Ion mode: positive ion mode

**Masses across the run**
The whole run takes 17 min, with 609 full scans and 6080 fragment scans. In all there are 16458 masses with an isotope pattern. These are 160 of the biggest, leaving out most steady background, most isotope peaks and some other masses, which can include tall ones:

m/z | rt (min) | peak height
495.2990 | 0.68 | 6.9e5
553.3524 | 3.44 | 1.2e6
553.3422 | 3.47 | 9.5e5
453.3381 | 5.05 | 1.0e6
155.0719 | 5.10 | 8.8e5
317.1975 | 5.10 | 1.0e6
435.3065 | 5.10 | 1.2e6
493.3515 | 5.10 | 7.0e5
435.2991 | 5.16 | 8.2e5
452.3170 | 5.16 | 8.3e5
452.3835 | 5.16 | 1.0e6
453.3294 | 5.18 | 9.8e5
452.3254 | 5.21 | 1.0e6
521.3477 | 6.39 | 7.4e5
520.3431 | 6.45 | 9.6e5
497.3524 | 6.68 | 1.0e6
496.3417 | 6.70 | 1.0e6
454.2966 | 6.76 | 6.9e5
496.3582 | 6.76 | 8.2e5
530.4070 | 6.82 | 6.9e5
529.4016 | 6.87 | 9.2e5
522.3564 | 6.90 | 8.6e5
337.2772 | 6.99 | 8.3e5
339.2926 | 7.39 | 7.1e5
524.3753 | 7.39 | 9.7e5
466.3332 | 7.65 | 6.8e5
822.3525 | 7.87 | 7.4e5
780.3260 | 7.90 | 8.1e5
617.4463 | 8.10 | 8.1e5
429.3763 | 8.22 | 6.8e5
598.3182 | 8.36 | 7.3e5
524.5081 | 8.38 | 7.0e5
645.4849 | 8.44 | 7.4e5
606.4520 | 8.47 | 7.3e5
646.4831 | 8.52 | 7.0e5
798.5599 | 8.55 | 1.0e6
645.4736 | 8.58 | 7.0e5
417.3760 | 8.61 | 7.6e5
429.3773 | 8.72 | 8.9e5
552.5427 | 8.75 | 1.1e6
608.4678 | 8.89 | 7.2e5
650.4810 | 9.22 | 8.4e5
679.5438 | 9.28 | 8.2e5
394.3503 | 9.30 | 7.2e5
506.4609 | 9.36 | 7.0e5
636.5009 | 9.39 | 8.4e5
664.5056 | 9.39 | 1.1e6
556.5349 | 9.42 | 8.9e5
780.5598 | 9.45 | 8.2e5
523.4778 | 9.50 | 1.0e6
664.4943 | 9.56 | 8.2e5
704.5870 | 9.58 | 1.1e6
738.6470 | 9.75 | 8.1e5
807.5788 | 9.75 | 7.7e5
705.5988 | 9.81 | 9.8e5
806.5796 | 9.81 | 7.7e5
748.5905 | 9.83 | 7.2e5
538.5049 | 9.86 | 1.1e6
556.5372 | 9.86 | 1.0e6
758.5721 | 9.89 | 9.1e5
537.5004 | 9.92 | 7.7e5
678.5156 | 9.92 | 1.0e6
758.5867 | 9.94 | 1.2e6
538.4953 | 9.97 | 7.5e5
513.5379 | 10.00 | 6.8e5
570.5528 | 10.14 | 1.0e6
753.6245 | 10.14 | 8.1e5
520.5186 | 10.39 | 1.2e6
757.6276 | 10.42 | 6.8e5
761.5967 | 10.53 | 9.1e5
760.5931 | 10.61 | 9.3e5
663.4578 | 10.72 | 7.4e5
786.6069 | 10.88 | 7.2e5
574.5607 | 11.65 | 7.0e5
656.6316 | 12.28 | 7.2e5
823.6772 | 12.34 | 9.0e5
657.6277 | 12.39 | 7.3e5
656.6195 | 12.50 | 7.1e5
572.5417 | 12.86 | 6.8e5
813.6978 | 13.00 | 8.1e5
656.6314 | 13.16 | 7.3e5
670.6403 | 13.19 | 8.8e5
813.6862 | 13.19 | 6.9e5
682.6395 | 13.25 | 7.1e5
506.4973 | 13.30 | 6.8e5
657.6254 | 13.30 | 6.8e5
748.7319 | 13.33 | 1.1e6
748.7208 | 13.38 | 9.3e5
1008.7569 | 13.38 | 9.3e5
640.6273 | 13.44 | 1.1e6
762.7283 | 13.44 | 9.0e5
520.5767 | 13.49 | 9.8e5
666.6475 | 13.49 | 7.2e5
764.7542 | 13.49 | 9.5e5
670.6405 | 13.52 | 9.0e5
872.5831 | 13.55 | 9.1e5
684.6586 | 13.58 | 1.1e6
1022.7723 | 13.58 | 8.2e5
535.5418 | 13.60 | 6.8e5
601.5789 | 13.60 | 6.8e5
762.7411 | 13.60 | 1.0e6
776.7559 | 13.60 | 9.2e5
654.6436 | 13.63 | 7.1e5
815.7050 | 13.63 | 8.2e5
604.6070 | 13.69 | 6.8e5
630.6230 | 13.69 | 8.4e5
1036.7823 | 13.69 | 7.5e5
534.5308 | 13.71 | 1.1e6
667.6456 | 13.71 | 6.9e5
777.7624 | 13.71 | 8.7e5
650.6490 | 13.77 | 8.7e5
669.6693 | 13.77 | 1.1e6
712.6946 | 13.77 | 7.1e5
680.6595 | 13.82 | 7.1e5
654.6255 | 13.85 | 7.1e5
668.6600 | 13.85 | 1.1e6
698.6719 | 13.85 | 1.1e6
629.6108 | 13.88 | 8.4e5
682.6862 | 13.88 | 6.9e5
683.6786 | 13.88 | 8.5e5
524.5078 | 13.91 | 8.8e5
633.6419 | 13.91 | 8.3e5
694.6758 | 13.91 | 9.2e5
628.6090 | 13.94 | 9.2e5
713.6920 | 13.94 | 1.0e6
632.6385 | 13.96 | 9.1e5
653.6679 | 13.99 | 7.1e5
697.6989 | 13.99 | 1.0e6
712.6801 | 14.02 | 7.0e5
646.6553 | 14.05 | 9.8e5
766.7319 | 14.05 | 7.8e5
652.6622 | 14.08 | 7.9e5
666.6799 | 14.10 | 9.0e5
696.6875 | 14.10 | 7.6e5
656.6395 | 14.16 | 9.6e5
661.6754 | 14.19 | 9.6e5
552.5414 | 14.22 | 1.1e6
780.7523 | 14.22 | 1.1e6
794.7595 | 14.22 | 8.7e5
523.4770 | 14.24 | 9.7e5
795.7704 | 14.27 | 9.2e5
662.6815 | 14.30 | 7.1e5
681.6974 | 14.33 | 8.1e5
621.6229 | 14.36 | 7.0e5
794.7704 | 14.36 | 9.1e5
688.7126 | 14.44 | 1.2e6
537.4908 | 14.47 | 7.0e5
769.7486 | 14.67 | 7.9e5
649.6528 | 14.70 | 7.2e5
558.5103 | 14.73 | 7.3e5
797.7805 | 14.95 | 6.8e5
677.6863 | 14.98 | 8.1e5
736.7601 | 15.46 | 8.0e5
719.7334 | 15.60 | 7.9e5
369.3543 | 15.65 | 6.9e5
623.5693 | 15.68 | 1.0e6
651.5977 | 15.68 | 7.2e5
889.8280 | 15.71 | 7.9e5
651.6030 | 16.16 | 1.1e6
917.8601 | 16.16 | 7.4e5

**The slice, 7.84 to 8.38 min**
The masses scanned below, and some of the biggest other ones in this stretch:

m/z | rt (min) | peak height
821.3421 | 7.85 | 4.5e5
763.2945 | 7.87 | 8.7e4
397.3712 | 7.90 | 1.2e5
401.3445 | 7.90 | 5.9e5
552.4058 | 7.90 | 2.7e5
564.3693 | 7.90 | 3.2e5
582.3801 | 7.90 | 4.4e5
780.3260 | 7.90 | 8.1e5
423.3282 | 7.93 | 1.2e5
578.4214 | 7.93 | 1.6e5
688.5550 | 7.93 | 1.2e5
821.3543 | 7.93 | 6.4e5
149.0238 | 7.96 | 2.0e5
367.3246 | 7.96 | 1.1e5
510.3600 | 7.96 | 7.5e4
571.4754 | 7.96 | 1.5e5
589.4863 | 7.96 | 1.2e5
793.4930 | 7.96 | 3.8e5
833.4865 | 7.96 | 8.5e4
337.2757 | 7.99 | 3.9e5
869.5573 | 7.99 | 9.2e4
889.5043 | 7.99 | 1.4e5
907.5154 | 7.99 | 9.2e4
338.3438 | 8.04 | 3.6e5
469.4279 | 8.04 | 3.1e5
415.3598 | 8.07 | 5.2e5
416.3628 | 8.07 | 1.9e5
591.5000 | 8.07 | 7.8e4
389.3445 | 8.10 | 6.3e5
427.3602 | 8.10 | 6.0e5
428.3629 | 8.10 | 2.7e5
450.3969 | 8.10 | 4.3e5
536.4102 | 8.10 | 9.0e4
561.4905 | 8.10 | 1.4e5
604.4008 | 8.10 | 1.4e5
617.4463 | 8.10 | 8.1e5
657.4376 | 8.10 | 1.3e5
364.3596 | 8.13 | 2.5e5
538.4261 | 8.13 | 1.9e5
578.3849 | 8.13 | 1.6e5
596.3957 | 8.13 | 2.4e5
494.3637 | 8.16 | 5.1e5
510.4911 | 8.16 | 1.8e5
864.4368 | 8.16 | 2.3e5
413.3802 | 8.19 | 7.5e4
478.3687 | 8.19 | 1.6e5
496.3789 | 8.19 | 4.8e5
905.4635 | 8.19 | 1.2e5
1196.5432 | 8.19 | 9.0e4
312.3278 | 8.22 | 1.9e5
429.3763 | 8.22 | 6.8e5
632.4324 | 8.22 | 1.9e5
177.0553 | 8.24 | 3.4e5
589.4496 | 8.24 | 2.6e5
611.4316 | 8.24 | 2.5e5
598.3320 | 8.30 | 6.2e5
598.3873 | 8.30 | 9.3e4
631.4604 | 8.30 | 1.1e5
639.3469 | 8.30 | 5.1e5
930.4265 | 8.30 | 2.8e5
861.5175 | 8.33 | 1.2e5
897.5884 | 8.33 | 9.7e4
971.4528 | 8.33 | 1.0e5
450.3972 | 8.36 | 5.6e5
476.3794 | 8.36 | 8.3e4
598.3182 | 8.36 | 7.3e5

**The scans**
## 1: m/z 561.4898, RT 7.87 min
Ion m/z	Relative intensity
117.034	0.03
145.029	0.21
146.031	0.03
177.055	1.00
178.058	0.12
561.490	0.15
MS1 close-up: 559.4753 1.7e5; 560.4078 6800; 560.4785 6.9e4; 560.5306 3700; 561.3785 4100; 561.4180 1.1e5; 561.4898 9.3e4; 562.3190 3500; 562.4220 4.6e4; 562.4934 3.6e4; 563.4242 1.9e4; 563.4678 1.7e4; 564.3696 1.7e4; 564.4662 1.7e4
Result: Ion formula probably C36H65O4+. This scan alone may not settle the call. Confidence 0.88. The spectrum may be mixed.
Annotated peaks:
  m/z 561.490 precursor
  m/z 177.055 C10H9O3+
  m/z 145.029 C9H5O2+

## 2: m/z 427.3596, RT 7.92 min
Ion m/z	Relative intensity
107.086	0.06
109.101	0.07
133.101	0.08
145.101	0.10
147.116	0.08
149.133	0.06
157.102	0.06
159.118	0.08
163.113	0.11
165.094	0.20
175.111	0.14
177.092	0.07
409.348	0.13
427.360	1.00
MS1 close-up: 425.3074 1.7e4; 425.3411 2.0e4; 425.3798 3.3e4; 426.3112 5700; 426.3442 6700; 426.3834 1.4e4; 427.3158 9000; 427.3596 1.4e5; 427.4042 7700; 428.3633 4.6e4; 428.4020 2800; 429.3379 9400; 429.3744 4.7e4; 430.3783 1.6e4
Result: The ion is C29H47O2+. Confidence 0.95.
Annotated peaks:
  m/z 427.360 precursor
  m/z 409.348 C29H45O+ loss of H2O
  m/z 177.092 C11H13O2+
  m/z 175.111 C12H15O+
  m/z 163.113 C11H15O+
  m/z 159.118 C12H15+
  m/z 157.102 C12H13+
  m/z 149.133 C11H17+
  m/z 145.101 C11H13+
  m/z 133.101 C10H13+
  m/z 109.101 C8H13+
  m/z 107.086 C8H11+

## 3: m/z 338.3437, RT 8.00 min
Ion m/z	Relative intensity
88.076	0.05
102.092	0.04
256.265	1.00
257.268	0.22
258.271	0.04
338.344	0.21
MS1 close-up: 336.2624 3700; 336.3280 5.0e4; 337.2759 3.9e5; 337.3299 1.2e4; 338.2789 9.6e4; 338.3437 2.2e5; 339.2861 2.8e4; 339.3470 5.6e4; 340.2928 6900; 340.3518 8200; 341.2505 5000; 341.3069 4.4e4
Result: Likely N-cyclohexylhexadecanamide, CCCCCCCCCCCCCCCC(=O)NC1CCCCC1 or a close isomer (C22H43NO, [M+H]+). Confidence 0.74.
Annotated peaks:
  m/z 338.344 precursor
  m/z 256.265 C16H34NO+ loss of C6H10
  m/z 102.092 C5H12NO+
  m/z 88.076 C4H10NO+

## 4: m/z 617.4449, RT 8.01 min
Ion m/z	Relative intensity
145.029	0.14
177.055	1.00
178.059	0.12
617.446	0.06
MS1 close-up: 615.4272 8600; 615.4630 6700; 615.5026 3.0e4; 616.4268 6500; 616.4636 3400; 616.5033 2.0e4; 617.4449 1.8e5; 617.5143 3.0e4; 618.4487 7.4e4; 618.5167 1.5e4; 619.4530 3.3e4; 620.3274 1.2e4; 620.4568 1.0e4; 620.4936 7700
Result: [M+H]+ of C37H60O7; a weak lead is COc1cc(C=CC(=O)OCC2COC(=O)CCCCCCCCCCCCCCCCCCCCCCCO2)ccc1O or something close to it. Confidence 0.51.
Annotated peaks:
  m/z 617.446 precursor
  m/z 177.055 C10H9O3+
  m/z 145.029 C9H5O2+
Ranked candidates:
  COc1cc(C=CC(=O)OCC2COC(=O)CCCCCCCCCCCCCCCCCCCCCCCO2)ccc1O as [M+H]+, p=0.32
  COc1cc(C=CC(=O)OCCCCCCCCCCCCCCCCCCCCCCCC(=O)OCC(O)CO)ccc1O as [M+H-H2O]+, p=0.09
  not listed, p=0.59

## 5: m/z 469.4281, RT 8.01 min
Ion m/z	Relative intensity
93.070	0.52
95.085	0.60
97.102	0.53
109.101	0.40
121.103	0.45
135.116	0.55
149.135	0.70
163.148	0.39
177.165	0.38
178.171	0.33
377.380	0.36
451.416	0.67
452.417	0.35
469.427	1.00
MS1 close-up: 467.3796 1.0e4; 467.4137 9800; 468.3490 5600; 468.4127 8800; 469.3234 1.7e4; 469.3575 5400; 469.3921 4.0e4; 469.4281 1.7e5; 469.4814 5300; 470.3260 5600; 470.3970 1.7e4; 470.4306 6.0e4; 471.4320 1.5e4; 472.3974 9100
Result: Ion formula probably C29H57O4+. Confidence 0.77.
Annotated peaks:
  m/z 469.427 precursor
  m/z 451.416 C29H55O3+ loss of H2O
  m/z 377.380 C26H49O+ loss of C3H8O3
  m/z 177.165 C13H21+
  m/z 163.148 C12H19+
  m/z 135.116 C10H15+
  m/z 121.103 C9H13+
  m/z 109.101 C8H13+
  m/z 97.102 C7H13+
  m/z 95.085 C7H11+
  m/z 93.070 C7H9+

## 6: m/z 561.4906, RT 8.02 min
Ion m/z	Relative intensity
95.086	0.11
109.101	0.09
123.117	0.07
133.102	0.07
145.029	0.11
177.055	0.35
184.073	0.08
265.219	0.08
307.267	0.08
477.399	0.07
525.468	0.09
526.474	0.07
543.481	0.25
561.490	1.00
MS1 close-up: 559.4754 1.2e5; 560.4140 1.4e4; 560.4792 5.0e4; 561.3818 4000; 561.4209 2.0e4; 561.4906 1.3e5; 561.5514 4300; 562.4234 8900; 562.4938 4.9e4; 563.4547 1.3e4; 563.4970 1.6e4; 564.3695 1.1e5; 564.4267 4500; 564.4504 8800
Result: Ion formula probably C36H65O4+. Confidence 0.89.
Annotated peaks:
  m/z 561.490 precursor
  m/z 543.481 C36H63O3+ loss of H2O
  m/z 526.474 C36H62O2+•
  m/z 525.468 C36H61O2+ loss of 2 H2O
  m/z 177.055 C10H9O3+
  m/z 145.029 C9H5O2+
  m/z 133.102 C10H13+
  m/z 123.117 C9H15+
  m/z 109.101 C8H13+
  m/z 95.086 C7H11+

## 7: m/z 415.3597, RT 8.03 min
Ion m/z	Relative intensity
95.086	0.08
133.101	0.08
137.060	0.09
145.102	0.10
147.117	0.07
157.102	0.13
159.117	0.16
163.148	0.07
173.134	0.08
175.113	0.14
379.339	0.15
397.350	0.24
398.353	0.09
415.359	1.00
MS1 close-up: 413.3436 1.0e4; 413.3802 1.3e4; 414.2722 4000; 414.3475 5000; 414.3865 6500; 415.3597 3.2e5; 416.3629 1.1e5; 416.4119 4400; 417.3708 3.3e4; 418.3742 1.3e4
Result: Likely formula C28H46O2 ([M+H]+, ion C28H47O2+). Confidence 0.81.
Annotated peaks:
  m/z 415.359 precursor
  m/z 397.350 C28H45O+ loss of H2O
  m/z 379.339 C28H43+ loss of 2 H2O
  m/z 175.113 C12H15O+
  m/z 173.134 C13H17+
  m/z 163.148 C12H19+
  m/z 159.117 C12H15+
  m/z 157.102 C12H13+
  m/z 147.117 C11H15+
  m/z 145.102 C11H13+
  m/z 137.060 C8H9O2+
  m/z 133.101 C10H13+
  m/z 95.086 C7H11+
Ranked candidates for C28H46O2 [M+H]+:
  CC(C)C(C)CCC(C)C1CCC2C3C(C=O)=C4CC(O)CCC4(C)C3CCC12C, p=0.17
  7-Ketocampesterol, CC(C)C(C)CCC(C)C1CCC2C3C(=O)C=C4CC(O)CCC4(C)C3CCC12C, p=0.12
  CCC(CCCC1CCC2C3C(=O)C=C4CC(O)CCC4(C)C3CCC12C)C(C)C, p=0.03
  not listed, p=0.68

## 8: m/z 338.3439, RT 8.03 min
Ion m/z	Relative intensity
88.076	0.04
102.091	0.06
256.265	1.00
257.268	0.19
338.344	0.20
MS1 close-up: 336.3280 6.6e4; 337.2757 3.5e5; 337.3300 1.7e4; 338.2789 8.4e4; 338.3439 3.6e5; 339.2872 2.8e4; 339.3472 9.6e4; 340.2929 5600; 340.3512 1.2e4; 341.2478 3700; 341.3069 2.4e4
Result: Likely N-cyclohexylhexadecanamide, CCCCCCCCCCCCCCCC(=O)NC1CCCCC1 or a close isomer (C22H43NO, [M+H]+). Confidence 0.75.
Annotated peaks:
  m/z 338.344 precursor
  m/z 256.265 C16H34NO+ loss of C6H10
  m/z 102.091 C5H12NO+
  m/z 88.076 C4H10NO+

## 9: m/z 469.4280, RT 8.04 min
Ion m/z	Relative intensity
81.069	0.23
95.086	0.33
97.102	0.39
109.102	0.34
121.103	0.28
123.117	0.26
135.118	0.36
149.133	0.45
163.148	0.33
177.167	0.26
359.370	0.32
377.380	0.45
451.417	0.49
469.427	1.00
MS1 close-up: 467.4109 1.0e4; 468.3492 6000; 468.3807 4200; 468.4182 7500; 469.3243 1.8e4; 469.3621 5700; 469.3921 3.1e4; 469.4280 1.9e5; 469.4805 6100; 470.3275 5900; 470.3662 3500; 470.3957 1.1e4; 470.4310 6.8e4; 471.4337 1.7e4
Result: A weak lead: MG 26:1, C29H56O4, [M+H]+. Confidence 0.58.
Annotated peaks:
  m/z 469.427 precursor
  m/z 451.417 C29H55O3+ loss of H2O
  m/z 377.380 C26H49O+ loss of C3H8O3
  m/z 359.370 C26H47+
  m/z 163.148 C12H19+
  m/z 149.133 C11H17+
  m/z 135.118 C10H15+
  m/z 123.117 C9H15+
  m/z 121.103 C9H13+
  m/z 109.102 C8H13+
  m/z 97.102 C7H13+
  m/z 95.086 C7H11+

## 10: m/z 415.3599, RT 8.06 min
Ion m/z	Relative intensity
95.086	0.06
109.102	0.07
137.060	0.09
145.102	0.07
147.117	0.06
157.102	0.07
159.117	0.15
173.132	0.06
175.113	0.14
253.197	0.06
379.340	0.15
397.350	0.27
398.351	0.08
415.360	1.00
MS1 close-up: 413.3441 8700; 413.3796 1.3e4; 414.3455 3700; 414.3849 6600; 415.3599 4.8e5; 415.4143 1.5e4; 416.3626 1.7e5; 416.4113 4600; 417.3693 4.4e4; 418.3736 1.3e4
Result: Likely formula C28H46O2 ([M+H]+, ion C28H47O2+). Confidence 0.83.
Annotated peaks:
  m/z 415.360 precursor
  m/z 397.350 C28H45O+ loss of H2O
  m/z 379.340 C28H43+ loss of 2 H2O
  m/z 175.113 C12H15O+
  m/z 173.132 C13H17+
  m/z 159.117 C12H15+
  m/z 157.102 C12H13+
  m/z 147.117 C11H15+
  m/z 145.102 C11H13+
  m/z 137.060 C8H9O2+
  m/z 109.102 C8H13+
  m/z 95.086 C7H11+
Ranked candidates for C28H46O2 [M+H]+:
  CC(C)C(C)CCC(C)C1CCC2C3C(C=O)=C4CC(O)CCC4(C)C3CCC12C, p=0.17
  7-Ketocampesterol, CC(C)C(C)CCC(C)C1CCC2C3C(=O)C=C4CC(O)CCC4(C)C3CCC12C, p=0.12
  CCC(CCCC1CCC2C3C(=O)C=C4CC(O)CCC4(C)C3CCC12C)C(C)C, p=0.03
  not listed, p=0.68

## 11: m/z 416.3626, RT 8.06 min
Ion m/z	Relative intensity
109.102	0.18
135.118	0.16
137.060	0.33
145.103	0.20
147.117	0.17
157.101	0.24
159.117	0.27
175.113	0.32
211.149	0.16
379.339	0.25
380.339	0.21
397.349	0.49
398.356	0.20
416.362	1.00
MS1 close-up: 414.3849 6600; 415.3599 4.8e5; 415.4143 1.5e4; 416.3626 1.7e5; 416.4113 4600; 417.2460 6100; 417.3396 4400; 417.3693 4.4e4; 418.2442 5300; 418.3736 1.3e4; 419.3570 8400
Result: Likely formula C28H46O2 ([M+H]+, ion C28H47O2+). The selected precursor is its M+1 isotope peak. Confidence 0.77.

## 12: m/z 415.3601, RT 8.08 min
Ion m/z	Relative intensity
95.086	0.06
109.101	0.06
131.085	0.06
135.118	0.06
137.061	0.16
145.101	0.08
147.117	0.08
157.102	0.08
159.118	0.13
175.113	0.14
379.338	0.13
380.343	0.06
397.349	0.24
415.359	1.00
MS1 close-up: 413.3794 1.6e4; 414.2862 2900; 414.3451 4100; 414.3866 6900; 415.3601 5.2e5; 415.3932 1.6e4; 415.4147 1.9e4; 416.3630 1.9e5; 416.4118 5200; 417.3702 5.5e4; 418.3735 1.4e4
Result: The ion is C28H47O2+. Confidence 1.00.
Annotated peaks:
  m/z 415.359 precursor
  m/z 397.349 C28H45O+ loss of H2O
  m/z 379.338 C28H43+ loss of 2 H2O
  m/z 175.113 C12H15O+
  m/z 159.118 C12H15+
  m/z 157.102 C12H13+
  m/z 147.117 C11H15+
  m/z 145.101 C11H13+
  m/z 137.061 C8H9O2+
  m/z 135.118 C10H15+
  m/z 131.085 C10H11+
  m/z 109.101 C8H13+
  m/z 95.086 C7H11+

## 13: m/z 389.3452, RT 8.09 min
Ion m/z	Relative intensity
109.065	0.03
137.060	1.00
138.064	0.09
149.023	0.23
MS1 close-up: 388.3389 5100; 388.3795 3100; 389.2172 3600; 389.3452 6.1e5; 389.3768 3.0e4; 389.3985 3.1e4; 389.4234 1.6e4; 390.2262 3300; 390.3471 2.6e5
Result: Tentative formulas, best first: C26H45O2+ 0.22.

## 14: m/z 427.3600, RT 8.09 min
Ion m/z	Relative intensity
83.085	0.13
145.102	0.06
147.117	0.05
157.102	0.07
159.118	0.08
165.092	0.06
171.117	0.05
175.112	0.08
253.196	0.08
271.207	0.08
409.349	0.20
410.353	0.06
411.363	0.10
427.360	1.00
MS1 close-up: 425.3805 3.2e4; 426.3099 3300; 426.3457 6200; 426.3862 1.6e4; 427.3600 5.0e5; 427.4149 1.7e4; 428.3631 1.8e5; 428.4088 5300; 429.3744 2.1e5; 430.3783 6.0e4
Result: Ion formula probably C29H47O2+. Confidence 0.85. Likely class: Steroids and steroid derivatives.
Annotated peaks:
  m/z 427.360 precursor
  m/z 409.349 C29H45O+ loss of H2O
  m/z 271.207 C19H27O+
  m/z 253.196 C19H25+
  m/z 175.112 C12H15O+
  m/z 171.117 C13H15+
  m/z 165.092 C10H13O2+
  m/z 159.118 C12H15+
  m/z 157.102 C12H13+
  m/z 147.117 C11H15+
  m/z 145.102 C11H13+
  m/z 83.085 C6H11+
Ranked candidates for C29H46O2 [M+H]+:
  6-Hydroxystigmasta-4,22-dien-3-one, CCC(C=CC(C)C1CCC2C3CC(O)C4=CC(=O)CCC4(C)C3CCC12C)C(C)C, p=0.07
  CC(C)=CCCC(C)C1CCC2C3CC=C4C(C)(CCC(O)C45CC5)C3C(O)CC12C, p=0.06
  CC(C)CCCC(C)C1CCC2C3CC=C4C5(CC5)C(=O)CCC4(C)C3C(O)CC12C, p=0.05
  CC(C)CCCC(C)C1C(=O)CC2C3CC=C4C(C)(CCC(O)C45CC5)C3CCC21C, p=0.03
  7-Oxostigmasterol, CCC(C=CC(C)C1CCC2C3C(=O)C=C4CC(O)CCC4(C)C3CCC12C)C(C)C, p=0.03
  not listed, p=0.76

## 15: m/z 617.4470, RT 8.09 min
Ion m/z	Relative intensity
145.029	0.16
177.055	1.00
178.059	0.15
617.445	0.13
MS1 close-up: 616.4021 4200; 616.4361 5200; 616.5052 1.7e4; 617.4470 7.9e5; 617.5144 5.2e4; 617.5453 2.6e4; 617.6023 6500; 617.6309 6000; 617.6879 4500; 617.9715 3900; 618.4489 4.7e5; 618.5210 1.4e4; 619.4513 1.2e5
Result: [M+H]+ of C37H60O7; a weak lead is COc1cc(C=CC(=O)OCC2COC(=O)CCCCCCCCCCCCCCCCCCCCCCCO2)ccc1O or something close to it. Confidence 0.51.
Annotated peaks:
  m/z 617.445 precursor
  m/z 177.055 C10H9O3+
  m/z 145.029 C9H5O2+
Ranked candidates:
  COc1cc(C=CC(=O)OCC2COC(=O)CCCCCCCCCCCCCCCCCCCCCCCO2)ccc1O as [M+H]+, p=0.32
  COc1cc(C=CC(=O)OCCCCCCCCCCCCCCCCCCCCCCCC(=O)OCC(O)CO)ccc1O as [M+H-H2O]+, p=0.09
  not listed, p=0.59

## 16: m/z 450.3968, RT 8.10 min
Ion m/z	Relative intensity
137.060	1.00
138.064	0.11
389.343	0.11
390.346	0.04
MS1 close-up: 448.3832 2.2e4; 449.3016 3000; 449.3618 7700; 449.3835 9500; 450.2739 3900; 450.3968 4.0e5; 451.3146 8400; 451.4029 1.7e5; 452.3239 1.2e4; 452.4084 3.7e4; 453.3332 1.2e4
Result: Tentative formulas, best first: C28H52NO3+ 0.55. The first would be C28H51NO3 as [M+H]+. Assuming C28H52NO3+: fragment formulas: 389.343 C26H45O2+, 137.060 C8H9O2+.

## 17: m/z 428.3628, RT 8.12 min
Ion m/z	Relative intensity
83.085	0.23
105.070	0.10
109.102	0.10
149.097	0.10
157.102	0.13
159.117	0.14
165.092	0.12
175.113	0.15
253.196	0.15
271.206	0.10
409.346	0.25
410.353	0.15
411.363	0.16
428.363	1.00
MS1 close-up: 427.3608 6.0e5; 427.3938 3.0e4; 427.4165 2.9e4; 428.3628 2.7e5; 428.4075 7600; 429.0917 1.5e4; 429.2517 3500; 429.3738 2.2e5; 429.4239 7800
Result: The ion is C29H47O2+. The selected precursor is its M+1 isotope peak. Confidence 0.91.

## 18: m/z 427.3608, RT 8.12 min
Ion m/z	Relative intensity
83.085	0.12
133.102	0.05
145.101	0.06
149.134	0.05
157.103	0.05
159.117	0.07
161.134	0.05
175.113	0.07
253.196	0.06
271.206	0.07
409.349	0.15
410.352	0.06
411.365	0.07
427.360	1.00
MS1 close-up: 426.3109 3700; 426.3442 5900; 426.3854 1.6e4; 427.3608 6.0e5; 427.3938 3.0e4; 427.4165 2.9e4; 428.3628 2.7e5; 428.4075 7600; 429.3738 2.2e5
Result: Likely formula C29H46O2 ([M+H]+, ion C29H47O2+). Confidence 0.72.
Annotated peaks:
  m/z 427.360 precursor
  m/z 409.349 C29H45O+ loss of H2O
  m/z 271.206 C19H27O+
  m/z 253.196 C19H25+
  m/z 175.113 C12H15O+
  m/z 159.117 C12H15+
  m/z 149.134 C11H17+
  m/z 145.101 C11H13+
  m/z 133.102 C10H13+
  m/z 83.085 C6H11+
Ranked candidates for C29H46O2 [M+H]+:
  7-Oxostigmasterol, CCC(C=CC(C)C1CCC2C3C(=O)C=C4CC(O)CCC4(C)C3CCC12C)C(C)C, p=0.21
  6-Hydroxystigmasta-4,22-dien-3-one, CCC(C=CC(C)C1CCC2C3CC(O)C4=CC(=O)CCC4(C)C3CCC12C)C(C)C, p=0.12
  CCC(C)=C(C)CCC(C)C1CCC2C3C(=O)C=C4CC(O)CCC4(C)C3CCC12C, p=0.04
  not listed, p=0.63

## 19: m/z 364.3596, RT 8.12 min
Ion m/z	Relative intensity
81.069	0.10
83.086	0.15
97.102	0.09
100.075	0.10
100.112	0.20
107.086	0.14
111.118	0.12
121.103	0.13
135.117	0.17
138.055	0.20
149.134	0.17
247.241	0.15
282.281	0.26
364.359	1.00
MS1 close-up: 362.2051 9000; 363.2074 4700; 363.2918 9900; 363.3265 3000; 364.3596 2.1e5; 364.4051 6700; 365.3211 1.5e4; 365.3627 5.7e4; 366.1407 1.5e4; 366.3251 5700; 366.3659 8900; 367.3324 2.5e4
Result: Likely formula C24H45NO ([M+H]+, ion C24H46NO+). Confidence 0.83.
Annotated peaks:
  m/z 364.359 precursor
  m/z 282.281 C18H36NO+ loss of C6H10
  m/z 149.134 C11H17+
  m/z 135.117 C10H15+
  m/z 121.103 C9H13+
  m/z 111.118 C8H15+
  m/z 107.086 C8H11+
  m/z 100.112 C6H14N+
  m/z 100.075 C5H10NO+
  m/z 97.102 C7H13+
  m/z 83.086 C6H11+

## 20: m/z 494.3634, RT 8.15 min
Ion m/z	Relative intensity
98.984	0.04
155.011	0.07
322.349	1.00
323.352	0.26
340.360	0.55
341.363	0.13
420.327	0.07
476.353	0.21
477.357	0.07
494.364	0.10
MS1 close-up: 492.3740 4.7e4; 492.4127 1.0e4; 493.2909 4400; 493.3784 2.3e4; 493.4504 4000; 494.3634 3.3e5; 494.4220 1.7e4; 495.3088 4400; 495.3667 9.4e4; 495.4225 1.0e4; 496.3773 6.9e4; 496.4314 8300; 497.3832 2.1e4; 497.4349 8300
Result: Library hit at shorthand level: LPE O-20:1 | C25H52NO6P | [M+H]+.
Annotated peaks:
  m/z 494.364 precursor
  m/z 476.353 C25H51NO5P+ loss of H2O
  m/z 420.327 C22H47NO4P+ loss of C3H6O2
  m/z 340.360 C22H46NO+
  m/z 322.349 C22H44N+
  m/z 155.011 C3H8O5P+

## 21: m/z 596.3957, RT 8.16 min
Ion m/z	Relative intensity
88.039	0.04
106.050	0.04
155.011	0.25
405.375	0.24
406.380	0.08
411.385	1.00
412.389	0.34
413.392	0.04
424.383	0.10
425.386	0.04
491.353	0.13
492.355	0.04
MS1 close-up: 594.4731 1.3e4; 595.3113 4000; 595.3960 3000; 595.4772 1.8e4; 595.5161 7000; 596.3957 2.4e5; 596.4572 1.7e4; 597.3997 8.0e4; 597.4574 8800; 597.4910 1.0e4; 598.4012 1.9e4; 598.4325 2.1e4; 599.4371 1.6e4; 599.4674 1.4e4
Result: The ion is C29H59NO9P+. Confidence 0.98.
Annotated peaks:
  m/z 491.353 C26H52O6P+
  m/z 411.385 C26H51O3+
  m/z 405.375 C27H49O2+
  m/z 155.011 C3H8O5P+
  m/z 88.039 C3H6NO2+

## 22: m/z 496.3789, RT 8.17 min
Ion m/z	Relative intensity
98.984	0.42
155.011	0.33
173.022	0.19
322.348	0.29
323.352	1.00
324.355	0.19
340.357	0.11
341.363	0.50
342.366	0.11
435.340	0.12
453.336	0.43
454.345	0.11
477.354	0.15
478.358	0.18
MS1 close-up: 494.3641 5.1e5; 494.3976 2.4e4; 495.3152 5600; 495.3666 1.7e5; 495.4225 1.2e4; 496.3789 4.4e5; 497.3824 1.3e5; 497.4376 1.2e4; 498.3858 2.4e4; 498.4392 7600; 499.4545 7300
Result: The ion is C25H55NO6P+.

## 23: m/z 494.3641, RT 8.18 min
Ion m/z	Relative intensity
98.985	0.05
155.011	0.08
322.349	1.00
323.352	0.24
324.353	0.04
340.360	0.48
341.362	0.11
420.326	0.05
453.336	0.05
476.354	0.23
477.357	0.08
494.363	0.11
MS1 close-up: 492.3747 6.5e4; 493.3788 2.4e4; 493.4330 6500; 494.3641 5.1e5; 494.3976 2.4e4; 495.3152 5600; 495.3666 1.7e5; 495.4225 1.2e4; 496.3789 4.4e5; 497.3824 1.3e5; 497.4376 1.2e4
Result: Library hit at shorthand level: LPE O-20:1 | C25H52NO6P | [M+H]+.
Annotated peaks:
  m/z 494.363 precursor
  m/z 476.354 C25H51NO5P+ loss of H2O
  m/z 420.326 C22H47NO4P+ loss of C3H6O2
  m/z 340.360 C22H46NO+
  m/z 322.349 C22H44N+
  m/z 155.011 C3H8O5P+

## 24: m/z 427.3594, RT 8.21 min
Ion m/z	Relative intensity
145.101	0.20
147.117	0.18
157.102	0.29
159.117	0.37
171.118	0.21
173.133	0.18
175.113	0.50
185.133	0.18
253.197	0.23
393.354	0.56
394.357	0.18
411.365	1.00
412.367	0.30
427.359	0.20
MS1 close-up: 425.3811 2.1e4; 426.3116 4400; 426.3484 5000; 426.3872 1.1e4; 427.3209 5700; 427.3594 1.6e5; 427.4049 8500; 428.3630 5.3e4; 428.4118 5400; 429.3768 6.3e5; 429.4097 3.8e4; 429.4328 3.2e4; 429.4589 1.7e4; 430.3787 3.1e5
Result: Ion formula probably C29H47O2+. Confidence 0.63.
Annotated peaks:
  m/z 427.359 precursor
  m/z 253.197 C19H25+
  m/z 185.133 C14H17+
  m/z 175.113 C12H15O+
  m/z 173.133 C13H17+
  m/z 171.118 C13H15+
  m/z 159.117 C12H15+
  m/z 157.102 C12H13+
  m/z 147.117 C11H15+
  m/z 145.101 C11H13+

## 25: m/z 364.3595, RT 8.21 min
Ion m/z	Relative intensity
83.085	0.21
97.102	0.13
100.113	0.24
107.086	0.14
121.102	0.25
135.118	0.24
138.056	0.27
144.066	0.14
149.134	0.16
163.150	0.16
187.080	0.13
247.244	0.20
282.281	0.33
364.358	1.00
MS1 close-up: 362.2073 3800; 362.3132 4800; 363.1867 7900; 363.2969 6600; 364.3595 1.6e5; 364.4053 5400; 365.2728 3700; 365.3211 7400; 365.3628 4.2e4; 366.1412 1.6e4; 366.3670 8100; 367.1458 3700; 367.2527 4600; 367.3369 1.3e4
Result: Likely formula C24H45NO ([M+H]+, ion C24H46NO+). This scan alone may not settle the call. Confidence 0.81.
Annotated peaks:
  m/z 364.358 precursor
  m/z 282.281 C18H36NO+ loss of C6H10
  m/z 247.244 C18H31+
  m/z 149.134 C11H17+
  m/z 135.118 C10H15+
  m/z 121.102 C9H13+
  m/z 107.086 C8H11+
  m/z 100.113 C6H14N+
  m/z 97.102 C7H13+
  m/z 83.085 C6H11+

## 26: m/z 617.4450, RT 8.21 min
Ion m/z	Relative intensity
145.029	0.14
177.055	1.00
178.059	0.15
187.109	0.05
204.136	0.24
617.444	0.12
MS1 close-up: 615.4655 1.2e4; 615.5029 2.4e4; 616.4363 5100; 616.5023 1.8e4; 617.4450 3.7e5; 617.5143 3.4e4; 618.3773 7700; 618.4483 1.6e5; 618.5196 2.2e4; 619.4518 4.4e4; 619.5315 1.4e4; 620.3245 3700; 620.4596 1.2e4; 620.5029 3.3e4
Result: [M+H]+ of C37H60O7; a weak lead is COc1cc(C=CC(=O)OCC2COC(=O)CCCCCCCCCCCCCCCCCCCCCCCO2)ccc1O or something close to it. Confidence 0.50.
Annotated peaks:
  m/z 617.444 precursor
  m/z 177.055 C10H9O3+
  m/z 145.029 C9H5O2+
Ranked candidates:
  COc1cc(C=CC(=O)OCC2COC(=O)CCCCCCCCCCCCCCCCCCCCCCCO2)ccc1O as [M+H]+, p=0.32
  COc1cc(C=CC(=O)OCCCCCCCCCCCCCCCCCCCCCCCC(=O)OCC(O)CO)ccc1O as [M+H-H2O]+, p=0.09
  not listed, p=0.59

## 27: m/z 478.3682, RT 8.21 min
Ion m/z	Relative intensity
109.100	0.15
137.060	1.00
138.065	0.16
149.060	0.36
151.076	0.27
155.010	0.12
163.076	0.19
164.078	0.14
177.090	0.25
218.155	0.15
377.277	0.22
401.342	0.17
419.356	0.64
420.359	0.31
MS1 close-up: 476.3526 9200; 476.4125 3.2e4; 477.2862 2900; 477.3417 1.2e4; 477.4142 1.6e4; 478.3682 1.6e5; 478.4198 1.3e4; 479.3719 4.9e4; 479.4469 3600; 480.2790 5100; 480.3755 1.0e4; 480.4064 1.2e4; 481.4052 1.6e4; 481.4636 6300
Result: The ion is C25H53NO5P+. This ion alone may not settle the call. Confidence 0.92.
Annotated peaks:
  m/z 218.155 C14H20NO+
  m/z 163.076 C10H11O2+
  m/z 151.076 C9H11O2+
  m/z 149.060 C9H9O2+
  m/z 137.060 C8H9O2+

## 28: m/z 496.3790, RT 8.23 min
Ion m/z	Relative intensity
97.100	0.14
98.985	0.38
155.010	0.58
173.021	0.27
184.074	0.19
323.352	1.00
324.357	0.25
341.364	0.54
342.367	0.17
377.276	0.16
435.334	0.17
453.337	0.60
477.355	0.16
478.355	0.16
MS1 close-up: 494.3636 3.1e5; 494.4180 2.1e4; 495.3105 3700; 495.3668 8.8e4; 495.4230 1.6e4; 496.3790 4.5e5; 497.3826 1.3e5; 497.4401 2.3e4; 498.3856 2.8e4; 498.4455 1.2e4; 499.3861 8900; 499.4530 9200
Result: Ion formula probably C25H55NO6P+. This spectrum alone may not be enough to confirm it.

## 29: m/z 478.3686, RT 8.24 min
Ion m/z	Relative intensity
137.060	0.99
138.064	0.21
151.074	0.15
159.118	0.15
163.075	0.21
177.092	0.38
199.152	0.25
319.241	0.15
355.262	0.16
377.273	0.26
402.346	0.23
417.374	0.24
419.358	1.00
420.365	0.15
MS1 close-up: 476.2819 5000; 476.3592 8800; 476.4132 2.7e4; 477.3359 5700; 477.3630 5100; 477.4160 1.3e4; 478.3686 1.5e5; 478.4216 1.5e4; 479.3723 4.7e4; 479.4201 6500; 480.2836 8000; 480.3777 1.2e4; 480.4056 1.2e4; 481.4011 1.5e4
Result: The ion is C25H53NO5P+. This ion alone may not settle the call.

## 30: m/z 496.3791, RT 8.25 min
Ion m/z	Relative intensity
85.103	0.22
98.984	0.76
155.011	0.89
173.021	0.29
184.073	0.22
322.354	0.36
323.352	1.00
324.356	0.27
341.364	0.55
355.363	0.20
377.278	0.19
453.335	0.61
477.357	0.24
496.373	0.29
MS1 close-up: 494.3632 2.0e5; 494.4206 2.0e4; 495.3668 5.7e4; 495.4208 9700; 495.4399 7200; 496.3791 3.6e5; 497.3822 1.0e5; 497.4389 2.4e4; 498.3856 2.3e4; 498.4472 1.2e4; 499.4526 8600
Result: The ion is C25H55NO6P+. Confidence 0.99.
Annotated peaks:
  m/z 496.373 precursor
  m/z 453.335 C23H50O6P+ loss of C2H5N
  m/z 184.073 C5H15NO4P+
  m/z 173.021 C3H10O6P+
  m/z 155.011 C3H8O5P+
  m/z 98.984 H4O4P+

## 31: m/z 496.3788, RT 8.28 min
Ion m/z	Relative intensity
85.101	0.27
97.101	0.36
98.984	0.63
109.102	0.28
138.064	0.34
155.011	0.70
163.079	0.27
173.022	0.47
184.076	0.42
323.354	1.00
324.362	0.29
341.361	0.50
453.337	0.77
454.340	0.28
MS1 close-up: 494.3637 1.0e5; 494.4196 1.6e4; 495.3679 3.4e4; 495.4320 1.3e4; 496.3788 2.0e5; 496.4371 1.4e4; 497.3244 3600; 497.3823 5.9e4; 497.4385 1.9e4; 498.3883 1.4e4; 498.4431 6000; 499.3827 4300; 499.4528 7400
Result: Ion formula probably C25H55NO6P+. Confidence 0.59.
Annotated peaks:
  m/z 453.337 C23H50O6P+ loss of C2H5N
  m/z 324.362 C22H46N+
  m/z 173.022 C3H10O6P+
  m/z 155.011 C3H8O5P+
  m/z 109.102 C8H13+
  m/z 98.984 H4O4P+
  m/z 97.101 C7H13+
  m/z 85.101 C6H13+

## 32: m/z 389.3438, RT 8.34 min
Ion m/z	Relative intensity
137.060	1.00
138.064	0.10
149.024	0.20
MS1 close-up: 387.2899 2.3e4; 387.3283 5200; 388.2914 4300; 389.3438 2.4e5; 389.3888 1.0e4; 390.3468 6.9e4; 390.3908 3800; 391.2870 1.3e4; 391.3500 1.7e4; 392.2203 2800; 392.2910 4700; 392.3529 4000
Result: Tentative formulas, best first: C26H45O2+ 0.66.

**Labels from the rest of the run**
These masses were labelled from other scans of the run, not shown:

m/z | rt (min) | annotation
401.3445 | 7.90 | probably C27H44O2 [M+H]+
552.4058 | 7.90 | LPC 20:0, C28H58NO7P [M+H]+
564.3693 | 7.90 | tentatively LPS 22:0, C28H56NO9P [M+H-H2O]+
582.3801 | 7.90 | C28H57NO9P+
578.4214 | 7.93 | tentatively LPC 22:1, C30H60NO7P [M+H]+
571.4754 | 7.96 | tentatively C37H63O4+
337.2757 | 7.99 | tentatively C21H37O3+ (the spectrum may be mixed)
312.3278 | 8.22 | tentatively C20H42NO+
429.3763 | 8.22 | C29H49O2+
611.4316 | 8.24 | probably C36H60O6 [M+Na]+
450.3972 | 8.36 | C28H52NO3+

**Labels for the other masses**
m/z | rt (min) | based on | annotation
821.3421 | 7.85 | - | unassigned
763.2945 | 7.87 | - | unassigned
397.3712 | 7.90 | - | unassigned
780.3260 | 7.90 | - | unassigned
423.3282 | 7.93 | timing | probably [M+Na]+ of the molecule that gives 401.3445 (C27H44O2)
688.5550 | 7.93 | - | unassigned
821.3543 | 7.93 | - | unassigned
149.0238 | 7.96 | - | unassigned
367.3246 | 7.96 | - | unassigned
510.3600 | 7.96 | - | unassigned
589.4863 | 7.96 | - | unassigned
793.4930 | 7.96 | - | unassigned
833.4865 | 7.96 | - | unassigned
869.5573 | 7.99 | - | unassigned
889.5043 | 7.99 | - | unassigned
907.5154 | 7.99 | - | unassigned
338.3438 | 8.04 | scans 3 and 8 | likely N-cyclohexylhexadecanamide or an isomer, C22H43NO [M+H]+, usually a lab contaminant
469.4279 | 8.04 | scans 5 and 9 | tentatively MG 26:1, C29H56O4 [M+H]+
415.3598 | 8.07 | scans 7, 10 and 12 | probably C28H46O2 [M+H]+
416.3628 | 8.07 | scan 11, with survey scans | probably an isotope peak of 415.3598
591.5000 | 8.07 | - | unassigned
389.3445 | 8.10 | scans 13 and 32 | unassigned
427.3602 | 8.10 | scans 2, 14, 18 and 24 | probably C29H46O2 [M+H]+
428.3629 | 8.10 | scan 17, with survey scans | probably an isotope peak of 427.3602
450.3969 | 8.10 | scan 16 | unassigned
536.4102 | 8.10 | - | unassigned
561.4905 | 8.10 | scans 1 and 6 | tentatively C36H65O4+ (the spectrum may be mixed)
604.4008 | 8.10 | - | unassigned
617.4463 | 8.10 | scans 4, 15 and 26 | tentatively COc1cc(C=CC(=O)OCC2COC(=O)CCCCCCCCCCCCCCCCCCCCCCCO2)ccc1O or an isomer, C37H60O7 [M+H]+
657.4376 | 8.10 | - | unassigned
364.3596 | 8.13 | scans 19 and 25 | probably C24H45NO [M+H]+
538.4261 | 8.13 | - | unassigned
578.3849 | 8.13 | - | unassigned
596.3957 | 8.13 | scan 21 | C29H59NO9P+
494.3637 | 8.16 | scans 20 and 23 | putatively LPE O-20:1, C25H52NO6P [M+H]+
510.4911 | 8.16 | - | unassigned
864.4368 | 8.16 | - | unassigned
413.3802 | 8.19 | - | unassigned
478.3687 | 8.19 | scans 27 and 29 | probably C25H53NO5P+
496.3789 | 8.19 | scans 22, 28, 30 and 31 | probably C25H55NO6P+
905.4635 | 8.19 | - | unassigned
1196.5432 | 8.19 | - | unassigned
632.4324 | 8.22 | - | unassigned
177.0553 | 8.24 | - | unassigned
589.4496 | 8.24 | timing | probably [M+H]+ of the molecule that gives 611.4316 (C36H60O6)
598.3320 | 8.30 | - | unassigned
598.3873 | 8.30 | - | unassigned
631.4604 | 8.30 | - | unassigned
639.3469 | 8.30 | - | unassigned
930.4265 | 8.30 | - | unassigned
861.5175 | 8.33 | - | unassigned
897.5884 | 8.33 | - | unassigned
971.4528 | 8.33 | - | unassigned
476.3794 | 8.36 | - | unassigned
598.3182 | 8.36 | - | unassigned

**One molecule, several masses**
- At 7.90 min, 2 masses probably come from one molecule, C27H44O2: 401.3445 [M+H]+ and 423.3282 [M+Na]+.
- At 8.24 min, 2 masses probably come from one molecule, C36H60O6: 611.4316 [M+Na]+ and 589.4496 [M+H]+.